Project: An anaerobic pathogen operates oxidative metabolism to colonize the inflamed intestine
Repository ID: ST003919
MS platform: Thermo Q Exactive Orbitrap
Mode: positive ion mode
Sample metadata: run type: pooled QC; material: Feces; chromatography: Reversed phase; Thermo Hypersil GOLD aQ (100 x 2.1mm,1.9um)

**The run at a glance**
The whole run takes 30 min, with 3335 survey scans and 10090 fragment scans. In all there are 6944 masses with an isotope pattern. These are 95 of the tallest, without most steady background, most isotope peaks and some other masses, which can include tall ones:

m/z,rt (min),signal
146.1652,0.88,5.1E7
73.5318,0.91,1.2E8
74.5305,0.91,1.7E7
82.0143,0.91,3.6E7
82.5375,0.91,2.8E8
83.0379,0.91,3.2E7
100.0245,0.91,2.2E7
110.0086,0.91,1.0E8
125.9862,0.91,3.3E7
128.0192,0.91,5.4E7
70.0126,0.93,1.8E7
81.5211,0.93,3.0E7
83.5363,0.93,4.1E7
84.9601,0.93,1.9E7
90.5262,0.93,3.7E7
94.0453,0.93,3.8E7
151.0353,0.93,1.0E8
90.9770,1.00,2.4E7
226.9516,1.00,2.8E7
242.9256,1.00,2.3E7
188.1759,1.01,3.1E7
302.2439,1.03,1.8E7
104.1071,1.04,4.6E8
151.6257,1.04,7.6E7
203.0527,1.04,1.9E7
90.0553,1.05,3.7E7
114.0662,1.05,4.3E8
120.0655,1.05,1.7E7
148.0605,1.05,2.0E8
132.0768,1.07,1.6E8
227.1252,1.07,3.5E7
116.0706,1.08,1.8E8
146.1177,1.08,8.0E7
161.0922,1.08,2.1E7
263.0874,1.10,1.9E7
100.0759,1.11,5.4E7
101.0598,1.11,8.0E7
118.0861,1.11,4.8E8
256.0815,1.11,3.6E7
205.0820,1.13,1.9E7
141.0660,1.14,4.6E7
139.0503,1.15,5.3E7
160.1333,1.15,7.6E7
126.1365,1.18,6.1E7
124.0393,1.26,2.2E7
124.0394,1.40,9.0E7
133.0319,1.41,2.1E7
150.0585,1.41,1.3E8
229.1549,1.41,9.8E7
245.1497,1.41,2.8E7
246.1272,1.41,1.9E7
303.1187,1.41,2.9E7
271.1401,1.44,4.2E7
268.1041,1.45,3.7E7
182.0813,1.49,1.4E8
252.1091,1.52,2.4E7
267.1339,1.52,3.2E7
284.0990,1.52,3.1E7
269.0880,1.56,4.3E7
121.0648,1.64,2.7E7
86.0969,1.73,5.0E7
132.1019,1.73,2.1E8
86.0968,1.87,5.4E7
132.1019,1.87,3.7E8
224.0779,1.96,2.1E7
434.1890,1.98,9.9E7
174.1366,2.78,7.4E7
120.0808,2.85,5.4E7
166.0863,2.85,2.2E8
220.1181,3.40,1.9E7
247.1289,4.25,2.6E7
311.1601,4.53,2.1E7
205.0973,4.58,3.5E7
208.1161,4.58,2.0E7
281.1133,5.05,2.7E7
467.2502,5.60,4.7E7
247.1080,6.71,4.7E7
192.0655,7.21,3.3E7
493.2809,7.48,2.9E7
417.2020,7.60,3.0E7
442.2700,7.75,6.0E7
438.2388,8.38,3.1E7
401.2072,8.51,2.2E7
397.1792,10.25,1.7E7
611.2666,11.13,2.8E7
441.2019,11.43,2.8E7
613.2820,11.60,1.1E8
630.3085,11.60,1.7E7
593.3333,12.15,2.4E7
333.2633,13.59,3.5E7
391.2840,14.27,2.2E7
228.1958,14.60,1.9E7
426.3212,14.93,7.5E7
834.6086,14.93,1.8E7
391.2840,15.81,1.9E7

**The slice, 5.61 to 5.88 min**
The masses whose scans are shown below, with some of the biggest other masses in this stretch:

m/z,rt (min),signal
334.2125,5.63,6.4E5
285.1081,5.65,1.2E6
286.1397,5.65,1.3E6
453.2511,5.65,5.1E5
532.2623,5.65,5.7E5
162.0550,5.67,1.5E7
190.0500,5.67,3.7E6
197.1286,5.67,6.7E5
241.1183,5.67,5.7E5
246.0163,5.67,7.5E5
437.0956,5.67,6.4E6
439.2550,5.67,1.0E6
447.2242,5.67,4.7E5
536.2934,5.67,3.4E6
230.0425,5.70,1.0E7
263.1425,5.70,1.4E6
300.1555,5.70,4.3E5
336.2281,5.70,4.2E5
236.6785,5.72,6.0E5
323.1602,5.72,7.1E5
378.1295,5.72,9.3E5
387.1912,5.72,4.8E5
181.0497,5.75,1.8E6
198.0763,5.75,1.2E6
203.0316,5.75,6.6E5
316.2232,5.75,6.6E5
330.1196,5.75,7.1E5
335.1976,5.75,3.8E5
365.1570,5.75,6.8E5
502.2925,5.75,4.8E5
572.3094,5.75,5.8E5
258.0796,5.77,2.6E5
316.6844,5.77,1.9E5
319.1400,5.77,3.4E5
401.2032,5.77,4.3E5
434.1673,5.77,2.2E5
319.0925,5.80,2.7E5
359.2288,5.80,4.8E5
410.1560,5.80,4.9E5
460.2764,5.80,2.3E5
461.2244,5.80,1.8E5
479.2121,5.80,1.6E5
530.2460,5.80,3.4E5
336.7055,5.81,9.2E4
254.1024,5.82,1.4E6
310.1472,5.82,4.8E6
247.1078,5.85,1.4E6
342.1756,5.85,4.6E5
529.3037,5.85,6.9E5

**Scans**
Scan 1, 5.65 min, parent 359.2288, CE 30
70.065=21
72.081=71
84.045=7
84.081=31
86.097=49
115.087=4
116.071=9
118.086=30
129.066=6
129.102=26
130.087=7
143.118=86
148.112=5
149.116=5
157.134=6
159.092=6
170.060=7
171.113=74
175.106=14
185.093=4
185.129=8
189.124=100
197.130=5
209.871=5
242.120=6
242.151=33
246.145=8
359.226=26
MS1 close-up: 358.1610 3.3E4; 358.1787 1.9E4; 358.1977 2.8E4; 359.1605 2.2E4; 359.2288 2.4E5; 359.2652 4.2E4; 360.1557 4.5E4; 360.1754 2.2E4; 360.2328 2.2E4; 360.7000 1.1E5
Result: Likely formula C16H30N4O5 ([M+H]+, ion C16H31N4O5+). Estimated probability 0.96.
Annotated peaks:
- 70.065 = C4H8N+
- 72.081 = C4H10N+
- 84.045 = C4H6NO+
- 84.081 = C5H10N+
- 86.097 = C5H12N+
- 115.087 = C5H11N2O+
- 116.071 = C5H10NO2+
- 118.086 = C5H12NO2+
- 129.066 = C5H9N2O2+
- 129.102 = C6H13N2O+
- 130.087 = C6H12NO2+
- 143.118 = C7H15N2O+
- 148.112 = C10H14N+
- 149.116 = C7H17O3+
- 157.134 = C8H17N2O+
- 159.092 = C10H11N2+
- 170.060 = C11H8NO+
- 171.113 = C8H15N2O2+ loss of C8H16N2O3
- 185.093 = C8H13N2O3+ loss of C8H18N2O2
- 185.129 = C9H17N2O2+ loss of C7H14N2O3
- 189.124 = C8H17N2O3+ loss of C8H14N2O2
- 242.151 = C11H20N3O3+ loss of C5H11NO2
- 246.145 = C10H20N3O4+ loss of C6H11NO
- 359.226 = precursor

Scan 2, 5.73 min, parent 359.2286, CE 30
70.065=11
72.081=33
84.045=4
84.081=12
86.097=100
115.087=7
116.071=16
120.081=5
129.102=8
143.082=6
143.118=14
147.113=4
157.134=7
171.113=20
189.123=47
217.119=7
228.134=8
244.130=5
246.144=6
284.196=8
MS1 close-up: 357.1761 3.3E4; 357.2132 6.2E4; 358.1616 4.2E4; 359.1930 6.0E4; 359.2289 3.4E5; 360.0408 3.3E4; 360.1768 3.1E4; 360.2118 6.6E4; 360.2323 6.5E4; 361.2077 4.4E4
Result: Likely formula C16H30N4O5 ([M+H]+, ion C16H31N4O5+). Estimated probability 0.94. Class: Polypeptides.
Annotated peaks:
- 70.065 = C4H8N+
- 72.081 = C4H10N+
- 84.045 = C4H6NO+
- 84.081 = C5H10N+
- 86.097 = C5H12N+
- 115.087 = C5H11N2O+
- 116.071 = C5H10NO2+
- 120.081 = C8H10N+
- 129.102 = C6H13N2O+
- 143.082 = C6H11N2O2+
- 143.118 = C7H15N2O+
- 147.113 = C6H15N2O2+
- 157.134 = C8H17N2O+
- 171.113 = C8H15N2O2+ loss of C8H16N2O3
- 189.123 = C8H17N2O3+ loss of C8H14N2O2
- 217.119 = C9H17N2O4+ loss of C7H14N2O
- 228.134 = C10H18N3O3+ loss of C6H13NO2
- 244.130 = C10H18N3O4+ loss of C6H13NO
- 284.196 = C14H26N3O3+ loss of C2H5NO2

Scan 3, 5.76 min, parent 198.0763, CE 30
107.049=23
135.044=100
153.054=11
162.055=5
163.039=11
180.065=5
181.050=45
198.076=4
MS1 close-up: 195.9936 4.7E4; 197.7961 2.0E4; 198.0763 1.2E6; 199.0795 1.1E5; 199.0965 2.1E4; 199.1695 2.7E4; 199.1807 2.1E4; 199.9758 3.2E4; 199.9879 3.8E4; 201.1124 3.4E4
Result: The ion is C9H12NO4+. Estimated probability 1.00. Class: Carboxylic acids and derivatives.
Annotated peaks:
- 107.049 = C7H7O+ loss of C2H5NO3
- 135.044 = C8H7O2+ loss of CH5NO2
- 153.054 = C8H9O3+ loss of CH3NO
- 162.055 = C9H8NO2+ loss of 2 H2O
- 163.039 = C9H7O3+ loss of H2O + NH3
- 180.065 = C9H10NO3+ loss of H2O
- 181.050 = C9H9O4+ loss of NH3
- 198.076 = precursor

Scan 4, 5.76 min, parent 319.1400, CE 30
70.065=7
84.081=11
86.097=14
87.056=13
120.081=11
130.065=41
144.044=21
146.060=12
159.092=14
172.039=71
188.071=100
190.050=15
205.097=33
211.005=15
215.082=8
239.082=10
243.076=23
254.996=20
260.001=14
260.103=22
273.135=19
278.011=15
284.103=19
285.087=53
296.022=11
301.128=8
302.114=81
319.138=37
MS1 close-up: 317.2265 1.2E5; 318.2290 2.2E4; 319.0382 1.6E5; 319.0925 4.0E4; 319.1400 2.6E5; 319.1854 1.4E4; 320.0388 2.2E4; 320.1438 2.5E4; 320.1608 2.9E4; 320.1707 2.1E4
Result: Tentatively Asn-Trp, NC(=O)CC(N)C(=O)NC(Cc1c[nH]c2ccccc12)C(=O)O or a related isomer (C15H18N4O4, [M+H]+). Estimated probability 0.59.
Annotated peaks:
- 70.065 = C4H8N+
- 84.081 = C5H10N+
- 86.097 = C5H12N+
- 87.056 = C3H7N2O+
- 120.081 = C8H10N+ loss of C7H9N3O4
- 130.065 = C9H8N+ loss of C6H11N3O4
- 144.044 = C9H6NO+ loss of C6H13N3O3
- 146.060 = C9H8NO+ loss of C6H11N3O3
- 159.092 = C10H11N2+ loss of C5H8N2O4
- 172.039 = C10H6NO2+ loss of C5H13N3O2
- 188.071 = C11H10NO2+ loss of C4H9N3O2
- 190.050 = C10H8NO3+ loss of C5H11N3O
- 205.097 = C11H13N2O2+ loss of C4H6N2O2
- 215.082 = C12H11N2O2+ loss of C3H8N2O2
- 239.082 = C14H11N2O2+
- 243.076 = C13H11N2O3+ loss of C2H8N2O
- 260.103 = C13H14N3O3+ loss of C2H5NO
- 273.135 = C14H17N4O2+ loss of CH2O2
- 284.103 = C15H14N3O3+ loss of H2O + NH3
- 302.114 = C15H16N3O4+ loss of NH3
- 319.138 = precursor

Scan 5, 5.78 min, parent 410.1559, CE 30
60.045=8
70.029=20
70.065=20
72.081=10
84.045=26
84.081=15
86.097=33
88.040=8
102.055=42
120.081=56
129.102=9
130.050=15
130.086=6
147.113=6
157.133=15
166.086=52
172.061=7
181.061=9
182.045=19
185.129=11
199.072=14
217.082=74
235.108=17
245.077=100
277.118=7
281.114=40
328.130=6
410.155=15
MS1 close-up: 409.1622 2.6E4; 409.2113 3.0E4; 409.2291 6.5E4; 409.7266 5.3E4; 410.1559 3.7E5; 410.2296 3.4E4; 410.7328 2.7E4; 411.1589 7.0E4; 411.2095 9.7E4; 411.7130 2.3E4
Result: Tentatively Asp-Glu-Phe, NC(CC(=O)O)C(=O)NC(CCC(=O)O)C(=O)NC(Cc1ccccc1)C(=O)O or a related isomer (C18H23N3O8, [M+H]+). Estimated probability 0.52.
Annotated peaks:
- 60.045 = C2H6NO+
- 70.029 = C3H4NO+
- 70.065 = C4H8N+
- 72.081 = C4H10N+
- 84.045 = C4H6NO+
- 84.081 = C5H10N+
- 86.097 = C5H12N+
- 88.040 = C3H6NO2+
- 102.055 = C4H8NO2+
- 120.081 = C8H10N+
- 129.102 = C6H13N2O+
- 130.050 = C5H8NO3+
- 130.086 = C6H12NO2+
- 147.113 = C6H15N2O2+
- 157.133 = C8H17N2O+
- 166.086 = C9H12NO2+
- 172.061 = C7H10NO4+
- 181.061 = C8H9N2O3+
- 182.045 = C8H8NO4+
- 185.129 = C9H17N2O2+
- 199.072 = C8H11N2O4+
- 217.082 = C8H13N2O5+ loss of C10H11NO3
- 235.108 = C12H15N2O3+ loss of C6H9NO5
- 245.077 = C9H13N2O6+ loss of C9H11NO2
- 277.118 = C14H17N2O4+ loss of C4H7NO4
- 281.114 = C13H17N2O5+ loss of C5H7NO3
- 328.130 = C17H18N3O4+
- 410.155 = precursor
Ranked candidates for C18H23N3O8 [M+H]+:
- Asp-Glu-Phe, NC(CC(=O)O)C(=O)NC(CCC(=O)O)C(=O)NC(Cc1ccccc1)C(=O)O (0.29)
- Glu-Asp-Phe, NC(CCC(=O)O)C(=O)NC(CC(=O)O)C(=O)NC(Cc1ccccc1)C(=O)O (0.12)
- other (0.59)

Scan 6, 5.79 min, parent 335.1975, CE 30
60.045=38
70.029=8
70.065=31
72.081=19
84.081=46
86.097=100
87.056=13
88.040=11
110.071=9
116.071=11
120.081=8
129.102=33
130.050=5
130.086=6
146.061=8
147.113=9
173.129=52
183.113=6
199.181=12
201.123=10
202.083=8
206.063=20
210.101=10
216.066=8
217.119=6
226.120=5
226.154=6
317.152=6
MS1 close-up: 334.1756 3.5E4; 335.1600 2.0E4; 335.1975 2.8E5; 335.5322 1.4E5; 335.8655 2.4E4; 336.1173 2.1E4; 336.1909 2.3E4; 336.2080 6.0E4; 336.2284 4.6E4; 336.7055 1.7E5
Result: Small ions: 173.129 C8H17N2O2+, 147.113 C6H15N2O2+, 130.086 C6H12NO2+, 130.050 C5H8NO3+, 129.102 C6H13N2O+, 120.081 C8H10N+, 116.071 C5H10NO2+, 110.071 C5H8N3+, 88.040 C3H6NO2+, 87.056 C3H7N2O+, 86.097 C5H12N+, 84.081 C5H10N+, 72.081 C4H10N+, 70.065 C4H8N+, 70.029 C3H4NO+, 60.045 C2H6NO+. Often a marker: 86.097 (leucine or isoleucine immonium), 84.081 (lysine or pipecolate immonium), 70.065 (proline immonium); isomers are possible. Candidate ion formulas, none certain: C18H27N2O4+ 0.11.

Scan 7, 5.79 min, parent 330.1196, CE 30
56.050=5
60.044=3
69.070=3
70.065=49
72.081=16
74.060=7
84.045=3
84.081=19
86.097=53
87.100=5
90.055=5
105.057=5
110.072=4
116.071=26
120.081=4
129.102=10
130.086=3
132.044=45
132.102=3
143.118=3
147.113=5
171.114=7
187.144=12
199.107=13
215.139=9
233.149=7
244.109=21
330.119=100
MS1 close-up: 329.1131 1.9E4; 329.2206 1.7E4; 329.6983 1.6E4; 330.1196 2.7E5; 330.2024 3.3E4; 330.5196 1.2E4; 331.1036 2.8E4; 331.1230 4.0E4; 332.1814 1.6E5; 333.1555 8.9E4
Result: Likely formula C15H15N5O4 ([M+H]+, ion C15H16N5O4+). A better scan would help confirm this. Estimated probability 0.72.
Annotated peaks:
- 56.050 = C3H6N+
- 60.044 = C2H6NO+
- 69.070 = C5H9+
- 70.065 = C4H8N+
- 72.081 = C4H10N+
- 74.060 = C3H8NO+
- 84.045 = C4H6NO+
- 84.081 = C5H10N+
- 90.055 = C3H8NO2+
- 110.072 = C5H8N3+
- 116.071 = C5H10NO2+
- 120.081 = C8H10N+
- 132.044 = C8H6NO+ loss of C7H10N4O3
- 244.109 = C13H14N3O2+ loss of C2H2N2O2
- 330.119 = precursor

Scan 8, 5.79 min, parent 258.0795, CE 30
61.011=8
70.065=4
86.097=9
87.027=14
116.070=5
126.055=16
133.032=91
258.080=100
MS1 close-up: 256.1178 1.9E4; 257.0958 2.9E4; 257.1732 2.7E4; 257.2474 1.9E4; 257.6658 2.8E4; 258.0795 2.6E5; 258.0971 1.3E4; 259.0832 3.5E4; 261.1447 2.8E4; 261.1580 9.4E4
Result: Candidate ion formulas, none certain: C11H16NO4S+ 0.79. If C11H16NO4S+: assigned product ions: 133.032 C5H9O2S+, 126.055 C6H8NO2+, 116.070 C5H10NO2+, 87.027 C4H7S+, 86.097 C5H12N+, 70.065 C4H8N+, 61.011 C2H5S+.

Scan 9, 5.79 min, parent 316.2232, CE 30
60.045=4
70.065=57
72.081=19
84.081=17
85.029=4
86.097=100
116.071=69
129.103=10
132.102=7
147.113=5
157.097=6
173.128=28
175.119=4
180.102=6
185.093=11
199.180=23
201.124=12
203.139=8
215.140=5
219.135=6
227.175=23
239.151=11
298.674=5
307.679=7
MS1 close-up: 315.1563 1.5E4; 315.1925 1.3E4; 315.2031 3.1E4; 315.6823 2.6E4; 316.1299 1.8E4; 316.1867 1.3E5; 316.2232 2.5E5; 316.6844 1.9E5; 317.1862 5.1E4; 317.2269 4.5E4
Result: Likely formula C15H29N3O4 ([M+H]+, ion C15H30N3O4+). Estimated probability 0.95.
Annotated peaks:
- 60.045 = C2H6NO+
- 70.065 = C4H8N+
- 72.081 = C4H10N+
- 84.081 = C5H10N+
- 85.029 = C4H5O2+
- 86.097 = C5H12N+
- 116.071 = C5H10NO2+
- 129.103 = C6H13N2O+ loss of C9H17NO3
- 132.102 = C6H14NO2+ loss of C9H16N2O2
- 147.113 = C6H15N2O2+ loss of C9H15NO2
- 157.097 = C7H13N2O2+ loss of C8H17NO2
- 173.128 = C8H17N2O2+ loss of C7H13NO2
- 185.093 = C8H13N2O3+ loss of C7H17NO
- 199.180 = C11H23N2O+ loss of C4H7NO3
- 201.124 = C9H17N2O3+ loss of C6H13NO
- 203.139 = C9H19N2O3+ loss of C6H11NO
- 215.140 = C10H19N2O3+ loss of C5H11NO
- 219.135 = C9H19N2O4+ loss of C6H11N
- 227.175 = C12H23N2O2+ loss of C3H7NO2

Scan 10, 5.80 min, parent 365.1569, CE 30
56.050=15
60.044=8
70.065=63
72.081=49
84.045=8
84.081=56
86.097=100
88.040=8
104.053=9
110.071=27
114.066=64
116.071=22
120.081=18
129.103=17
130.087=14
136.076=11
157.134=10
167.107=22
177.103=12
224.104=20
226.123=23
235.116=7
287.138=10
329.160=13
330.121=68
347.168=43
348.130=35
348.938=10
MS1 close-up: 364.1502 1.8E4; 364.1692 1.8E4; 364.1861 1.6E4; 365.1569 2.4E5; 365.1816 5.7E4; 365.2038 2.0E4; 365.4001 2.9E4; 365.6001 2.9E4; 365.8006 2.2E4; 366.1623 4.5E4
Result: Ion formula probably C15H21N6O5+. The call may need more than this one scan. Estimated probability 0.79.
Annotated peaks:
- 56.050 = C3H6N+
- 60.044 = C2H6NO+
- 70.065 = C4H8N+
- 72.081 = C4H10N+
- 84.045 = C4H6NO+
- 84.081 = C5H10N+
- 86.097 = C5H12N+
- 88.040 = C3H6NO2+
- 110.071 = C5H8N3+
- 114.066 = C4H8N3O+
- 116.071 = C5H10NO2+
- 120.081 = C8H10N+
- 129.103 = C6H13N2O+
- 130.087 = C6H12NO2+
- 136.076 = C8H10NO+
- 157.134 = C8H17N2O+
- 167.107 = C10H15O2+ loss of C5H6N6O3
- 177.103 = C10H13N2O+ loss of C5H8N4O4
- 224.104 = C10H14N3O3+ loss of C5H7N3O2
- 330.121 = C15H16N5O4+ loss of H2O + NH3
- 348.130 = C15H18N5O5+ loss of NH3

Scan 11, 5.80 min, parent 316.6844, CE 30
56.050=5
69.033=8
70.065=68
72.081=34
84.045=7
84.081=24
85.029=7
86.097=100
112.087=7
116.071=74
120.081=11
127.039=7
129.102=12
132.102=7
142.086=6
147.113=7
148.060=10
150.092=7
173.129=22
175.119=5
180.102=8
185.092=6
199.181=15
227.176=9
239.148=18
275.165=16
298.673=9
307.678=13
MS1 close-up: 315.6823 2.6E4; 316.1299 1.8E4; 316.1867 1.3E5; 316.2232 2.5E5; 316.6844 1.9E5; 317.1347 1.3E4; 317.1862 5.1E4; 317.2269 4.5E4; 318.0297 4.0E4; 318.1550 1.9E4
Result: Small ions: 116.071 C5H10NO2+, 112.087 C5H10N3+, 86.097 C5H12N+, 85.029 C4H5O2+, 84.081 C5H10N+, 84.045 C4H6NO+, 72.081 C4H10N+, 70.065 C4H8N+, 69.033 C4H5O+. Often a marker: 86.097 (leucine or isoleucine immonium), 84.081 (lysine or pipecolate immonium), 70.065 (proline immonium); isomers are possible. The spectrum may be mixed.

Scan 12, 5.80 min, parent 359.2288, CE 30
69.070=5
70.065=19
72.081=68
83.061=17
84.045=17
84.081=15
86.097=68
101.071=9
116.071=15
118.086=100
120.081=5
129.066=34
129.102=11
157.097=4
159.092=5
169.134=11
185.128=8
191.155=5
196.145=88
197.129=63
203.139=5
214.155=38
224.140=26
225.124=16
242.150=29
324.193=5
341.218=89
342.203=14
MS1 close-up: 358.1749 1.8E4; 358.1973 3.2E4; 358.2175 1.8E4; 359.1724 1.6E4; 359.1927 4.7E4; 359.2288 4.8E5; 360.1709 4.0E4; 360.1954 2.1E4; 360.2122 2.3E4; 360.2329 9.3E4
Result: Likely formula C16H30N4O5 ([M+H]+, ion C16H31N4O5+). Estimated probability 0.97.
Annotated peaks:
- 69.070 = C5H9+
- 70.065 = C4H8N+
- 72.081 = C4H10N+
- 83.061 = C4H7N2+
- 84.045 = C4H6NO+
- 84.081 = C5H10N+
- 86.097 = C5H12N+
- 101.071 = C4H9N2O+
- 116.071 = C5H10NO2+
- 118.086 = C5H12NO2+
- 120.081 = C8H10N+
- 129.066 = C5H9N2O2+
- 129.102 = C6H13N2O+
- 157.097 = C7H13N2O2+
- 159.092 = C10H11N2+
- 169.134 = C9H17N2O+ loss of C7H14N2O4
- 185.128 = C9H17N2O2+ loss of C7H14N2O3
- 191.155 = C12H19N2+ loss of C4H12N2O5
- 196.145 = C10H18N3O+ loss of C6H13NO4
- 197.129 = C10H17N2O2+ loss of C6H14N2O3
- 203.139 = C9H19N2O3+ loss of C7H12N2O2
- 214.155 = C10H20N3O2+ loss of C6H11NO3
- 224.140 = C11H18N3O2+ loss of C5H13NO3
- 225.124 = C11H17N2O3+ loss of C5H14N2O2
- 242.150 = C11H20N3O3+ loss of C5H11NO2
- 341.218 = C16H29N4O4+ loss of H2O
- 342.203 = C16H28N3O5+ loss of NH3
Ranked candidates for C16H30N4O5 [M+H]+:
- Gln-Leu-Val, CC(C)CC(NC(=O)C(N)CCC(N)=O)C(=O)NC(C(=O)O)C(C)C (0.10)
- Gln-Ile-Val, CCC(C)C(NC(=O)C(N)CCC(N)=O)C(=O)NC(C(=O)O)C(C)C (0.08)
- other (0.82)

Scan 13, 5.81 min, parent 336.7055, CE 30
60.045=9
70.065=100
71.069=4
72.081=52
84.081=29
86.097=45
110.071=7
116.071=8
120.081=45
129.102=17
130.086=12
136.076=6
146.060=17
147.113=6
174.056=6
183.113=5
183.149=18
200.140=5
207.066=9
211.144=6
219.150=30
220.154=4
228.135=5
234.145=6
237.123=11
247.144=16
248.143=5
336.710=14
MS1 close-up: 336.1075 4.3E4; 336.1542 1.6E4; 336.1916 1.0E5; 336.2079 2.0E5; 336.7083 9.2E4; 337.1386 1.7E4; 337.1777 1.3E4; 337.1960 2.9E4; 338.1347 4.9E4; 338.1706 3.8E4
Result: Small ions: 136.076 C8H10NO+, 130.086 C6H12NO2+, 129.102 C6H13N2O+, 120.081 C8H10N+, 116.071 C5H10NO2+, 110.071 C5H8N3+, 86.097 C5H12N+, 84.081 C5H10N+, 72.081 C4H10N+, 70.065 C4H8N+, 60.045 C2H6NO+. Often a marker: 120.081 (phenylalanine immonium), 86.097 (leucine or isoleucine immonium), 84.081 (lysine or pipecolate immonium); isomers are possible. The spectrum may be mixed.

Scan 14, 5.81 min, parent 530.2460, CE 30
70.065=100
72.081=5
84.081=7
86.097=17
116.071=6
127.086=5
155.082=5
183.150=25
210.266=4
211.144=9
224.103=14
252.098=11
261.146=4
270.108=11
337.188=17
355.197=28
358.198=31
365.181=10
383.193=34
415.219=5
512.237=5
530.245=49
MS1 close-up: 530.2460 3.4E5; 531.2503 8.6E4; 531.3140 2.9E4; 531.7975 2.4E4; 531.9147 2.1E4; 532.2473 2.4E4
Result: Likely formula C22H35N5O10 ([M+H]+, ion C22H36N5O10+). Estimated probability 0.97. Class: Polypeptides.
Annotated peaks:
- 70.065 = C4H8N+
- 72.081 = C4H10N+
- 84.081 = C5H10N+
- 86.097 = C5H12N+
- 116.071 = C5H10NO2+
- 127.086 = C6H11N2O+
- 155.082 = C7H11N2O2+
- 183.150 = C10H19N2O+
- 211.144 = C11H19N2O2+
- 224.103 = C10H14N3O3+
- 252.098 = C11H14N3O4+
- 270.108 = C11H16N3O5+
- 337.188 = C16H25N4O4+ loss of C6H11NO6
- 358.198 = C16H28N3O6+ loss of C6H8N2O4
- 415.219 = C18H31N4O7+ loss of C4H5NO3
- 512.237 = C22H34N5O9+ loss of H2O
- 530.245 = precursor

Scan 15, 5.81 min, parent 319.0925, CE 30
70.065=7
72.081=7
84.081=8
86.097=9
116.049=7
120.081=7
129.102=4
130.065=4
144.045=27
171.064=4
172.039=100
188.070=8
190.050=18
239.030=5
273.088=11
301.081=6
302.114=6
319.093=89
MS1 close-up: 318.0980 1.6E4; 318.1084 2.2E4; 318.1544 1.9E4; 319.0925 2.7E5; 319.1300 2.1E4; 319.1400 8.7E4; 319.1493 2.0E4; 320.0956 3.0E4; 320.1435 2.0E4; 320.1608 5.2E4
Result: Likely formula C15H14N2O6 ([M+H]+, ion C15H15N2O6+). Estimated probability 0.96. Class: Carboxylic acids and derivatives.
Annotated peaks:
- 70.065 = C4H8N+
- 84.081 = C5H10N+
- 116.049 = C8H6N+
- 120.081 = C8H10N+ loss of C7H5NO6
- 130.065 = C9H8N+ loss of C6H7NO6
- 144.045 = C9H6NO+ loss of C6H9NO5
- 172.039 = C10H6NO2+ loss of C5H9NO4
- 188.070 = C11H10NO2+ loss of C4H5NO4
- 190.050 = C10H8NO3+ loss of C5H7NO3
- 239.030 = C9H7N2O6+ loss of C6H8
- 319.093 = precursor
Ranked candidates for C15H14N2O6 [M+H]+:
- N#CC(=Cc1ccc(O)cc1)C(=O)NC(CCC(=O)O)C(=O)O (in silico) (0.12)
- O=C(O)CCC(NC(=O)c1cc(=O)[nH]c2ccccc12)C(=O)O (in silico) (0.07)
- other (0.81)

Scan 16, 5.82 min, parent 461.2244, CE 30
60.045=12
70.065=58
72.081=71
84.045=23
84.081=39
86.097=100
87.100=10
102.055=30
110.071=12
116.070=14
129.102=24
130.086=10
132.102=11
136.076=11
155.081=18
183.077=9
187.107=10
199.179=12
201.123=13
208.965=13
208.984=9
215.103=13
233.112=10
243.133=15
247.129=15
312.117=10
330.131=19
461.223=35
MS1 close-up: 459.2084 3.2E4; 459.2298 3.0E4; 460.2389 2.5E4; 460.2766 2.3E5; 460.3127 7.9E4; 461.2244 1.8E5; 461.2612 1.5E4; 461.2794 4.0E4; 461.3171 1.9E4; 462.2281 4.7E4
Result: Likely formula C19H32N4O9 ([M+H]+, ion C19H33N4O9+). Estimated probability 0.87. Class: Polypeptides.
Annotated peaks:
- 60.045 = C2H6NO+
- 70.065 = C4H8N+
- 72.081 = C4H10N+
- 84.045 = C4H6NO+
- 84.081 = C5H10N+
- 86.097 = C5H12N+
- 102.055 = C4H8NO2+
- 110.071 = C5H8N3+
- 116.070 = C5H10NO2+
- 129.102 = C6H13N2O+
- 130.086 = C6H12NO2+
- 132.102 = C6H14NO2+
- 136.076 = C8H10NO+
- 155.081 = C7H11N2O2+
- 183.077 = C8H11N2O3+
- 187.107 = C8H15N2O3+
- 201.123 = C9H17N2O3+
- 215.103 = C9H15N2O4+
- 243.133 = C11H19N2O4+
- 247.129 = C10H19N2O5+
- 461.223 = precursor

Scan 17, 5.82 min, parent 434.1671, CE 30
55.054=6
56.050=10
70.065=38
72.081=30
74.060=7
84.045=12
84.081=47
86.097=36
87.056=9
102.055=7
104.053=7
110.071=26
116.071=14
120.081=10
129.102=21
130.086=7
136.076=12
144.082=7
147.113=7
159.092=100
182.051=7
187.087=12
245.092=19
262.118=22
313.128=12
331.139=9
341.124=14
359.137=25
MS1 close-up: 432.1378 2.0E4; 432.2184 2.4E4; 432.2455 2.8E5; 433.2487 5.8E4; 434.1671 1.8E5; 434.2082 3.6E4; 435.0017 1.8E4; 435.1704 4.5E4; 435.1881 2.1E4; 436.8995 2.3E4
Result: Likely formula C19H23N5O7 ([M+H]+, ion C19H24N5O7+). Estimated probability 0.97. Class: Polypeptides.
Annotated peaks:
- 55.054 = C4H7+
- 56.050 = C3H6N+
- 70.065 = C4H8N+
- 72.081 = C4H10N+
- 74.060 = C3H8NO+
- 84.045 = C4H6NO+
- 84.081 = C5H10N+
- 86.097 = C5H12N+
- 87.056 = C3H7N2O+
- 102.055 = C4H8NO2+
- 110.071 = C5H8N3+
- 116.071 = C5H10NO2+
- 120.081 = C8H10N+
- 129.102 = C6H13N2O+
- 130.086 = C6H12NO2+
- 136.076 = C8H10NO+
- 144.082 = C10H10N+
- 147.113 = C6H15N2O2+
- 159.092 = C10H11N2+
- 187.087 = C11H11N2O+
- 245.092 = C13H13N2O3+ loss of C6H11N3O4
- 262.118 = C13H16N3O3+ loss of C6H8N2O4
- 313.128 = C15H21O7+ loss of C4H3N5
- 341.124 = C17H17N4O4+ loss of C2H7NO3
Ranked candidates for C19H23N5O7 [M+H]+:
- NCC(=O)NC(CC(=O)O)C(=O)NC(Cc1c[nH]c2ccccc12)C(=O)NCC(=O)O (in silico) (0.08)
- NC(CC(=O)O)C(=O)NCC(=O)NC(Cc1c[nH]c2ccccc12)C(=O)NCC(=O)O (in silico) (0.04)
- other (0.88)

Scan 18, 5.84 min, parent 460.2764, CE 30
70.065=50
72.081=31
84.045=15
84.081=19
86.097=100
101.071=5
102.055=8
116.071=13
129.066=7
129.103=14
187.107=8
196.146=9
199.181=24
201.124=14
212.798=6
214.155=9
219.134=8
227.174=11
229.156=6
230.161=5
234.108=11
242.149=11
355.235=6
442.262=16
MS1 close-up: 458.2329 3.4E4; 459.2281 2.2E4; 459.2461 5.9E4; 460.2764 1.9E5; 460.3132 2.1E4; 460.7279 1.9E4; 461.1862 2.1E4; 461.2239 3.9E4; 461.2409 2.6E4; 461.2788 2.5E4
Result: Likely formula C20H37N5O7 ([M+H]+, ion C20H38N5O7+). Estimated probability 0.89.
Annotated peaks:
- 70.065 = C4H8N+
- 72.081 = C4H10N+
- 84.045 = C4H6NO+
- 84.081 = C5H10N+
- 86.097 = C5H12N+
- 101.071 = C4H9N2O+
- 102.055 = C4H8NO2+
- 116.071 = C5H10NO2+
- 129.066 = C5H9N2O2+
- 129.103 = C6H13N2O+
- 187.107 = C8H15N2O3+
- 199.181 = C11H23N2O+
- 201.124 = C9H17N2O3+
- 214.155 = C10H20N3O2+
- 219.134 = C9H19N2O4+
- 229.156 = C11H21N2O3+
- 230.161 = C9H20N5O2+
- 234.108 = C8H16N3O5+
- 355.235 = C17H31N4O4+ loss of C3H7NO3

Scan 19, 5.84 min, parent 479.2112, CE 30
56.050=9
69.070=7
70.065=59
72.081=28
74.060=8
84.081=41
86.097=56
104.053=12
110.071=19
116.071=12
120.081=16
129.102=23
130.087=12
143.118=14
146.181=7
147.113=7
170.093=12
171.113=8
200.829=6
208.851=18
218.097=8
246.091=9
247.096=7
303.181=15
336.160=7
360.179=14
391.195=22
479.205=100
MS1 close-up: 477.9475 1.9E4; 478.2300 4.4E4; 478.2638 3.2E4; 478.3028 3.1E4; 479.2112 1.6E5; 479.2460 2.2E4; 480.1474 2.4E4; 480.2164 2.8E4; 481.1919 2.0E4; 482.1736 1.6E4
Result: Small ions: 171.113 C8H15N2O2+, 147.113 C6H15N2O2+, 143.118 C7H15N2O+, 130.087 C6H12NO2+, 129.102 C6H13N2O+, 120.081 C8H10N+, 116.071 C5H10NO2+, 110.071 C5H8N3+, 86.097 C5H12N+, 84.081 C5H10N+, 74.060 C3H8NO+, 72.081 C4H10N+, 70.065 C4H8N+, 69.070 C5H9+, 56.050 C3H6N+. Often a marker: 120.081 (phenylalanine immonium), 110.071 (histidine immonium), 86.097 (leucine or isoleucine immonium); isomers are possible. Candidate ion formulas, none certain: C20H32N4NaO8+ 0.19.

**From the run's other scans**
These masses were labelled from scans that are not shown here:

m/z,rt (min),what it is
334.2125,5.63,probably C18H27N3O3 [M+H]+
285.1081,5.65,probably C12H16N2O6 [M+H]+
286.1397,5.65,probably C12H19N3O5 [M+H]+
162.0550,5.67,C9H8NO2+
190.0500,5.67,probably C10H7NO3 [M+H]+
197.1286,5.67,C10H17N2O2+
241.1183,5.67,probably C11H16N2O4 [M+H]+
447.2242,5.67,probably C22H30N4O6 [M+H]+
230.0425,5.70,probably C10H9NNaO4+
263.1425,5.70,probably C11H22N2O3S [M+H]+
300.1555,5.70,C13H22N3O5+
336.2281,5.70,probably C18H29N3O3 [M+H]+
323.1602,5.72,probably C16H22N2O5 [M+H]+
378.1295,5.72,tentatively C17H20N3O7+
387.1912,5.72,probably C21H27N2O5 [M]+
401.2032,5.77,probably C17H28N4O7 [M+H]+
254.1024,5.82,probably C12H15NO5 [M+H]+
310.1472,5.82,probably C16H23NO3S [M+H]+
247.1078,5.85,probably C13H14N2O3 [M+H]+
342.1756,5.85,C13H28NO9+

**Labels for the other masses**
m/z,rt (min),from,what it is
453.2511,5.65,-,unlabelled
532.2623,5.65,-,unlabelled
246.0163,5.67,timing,probably [M+K]+ of the molecule that gives 230.0425 (C10H9NO4)
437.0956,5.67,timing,probably [2M+Na]+ of the molecule that gives 230.0425 (C10H9NO4)
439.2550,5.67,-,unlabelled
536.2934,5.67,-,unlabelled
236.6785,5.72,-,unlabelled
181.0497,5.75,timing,probably [M+H]+ of the molecule that gives 198.0763 (C9H8O4)
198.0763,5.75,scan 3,"C9H12NO4+, which with 181.0497 and 203.0316 fits [M+NH4]+ of C9H8O4"
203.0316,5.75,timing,probably [M+Na]+ of the molecule that gives 198.0763 (C9H8O4)
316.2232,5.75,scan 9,probably C15H29N3O4 [M+H]+
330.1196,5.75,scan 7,probably C15H15N5O4 [M+H]+
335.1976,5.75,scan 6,unlabelled
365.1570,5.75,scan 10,tentatively C15H21N6O5+
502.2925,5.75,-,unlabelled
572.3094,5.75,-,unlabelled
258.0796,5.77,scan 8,unlabelled
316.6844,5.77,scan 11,unlabelled
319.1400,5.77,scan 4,"tentatively Asn-Trp or an isomer, C15H18N4O4 [M+H]+"
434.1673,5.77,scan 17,probably C19H23N5O7 [M+H]+
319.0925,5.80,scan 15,probably C15H14N2O6 [M+H]+
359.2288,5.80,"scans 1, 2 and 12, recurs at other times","probably C16H30N4O5 [M+H]+ (perhaps background, or a peak's tail)"
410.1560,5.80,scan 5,"tentatively Asp-Glu-Phe or an isomer, C18H23N3O8 [M+H]+"
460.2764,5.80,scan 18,probably C20H37N5O7 [M+H]+
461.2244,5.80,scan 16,probably C19H32N4O9 [M+H]+
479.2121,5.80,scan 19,unlabelled
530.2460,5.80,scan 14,probably C22H35N5O10 [M+H]+
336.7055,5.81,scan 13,unlabelled
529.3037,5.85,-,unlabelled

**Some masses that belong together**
- At 5.70 min, 3 masses probably come from one molecule, C10H9NO4: 230.0425 [M+Na]+, 246.0163 [M+K]+ and 437.0956 [2M+Na]+.
- At 5.75 min, 3 masses probably come from one molecule, C9H8O4: 198.0763 [M+NH4]+, 181.0497 [M+H]+ and 203.0316 [M+Na]+.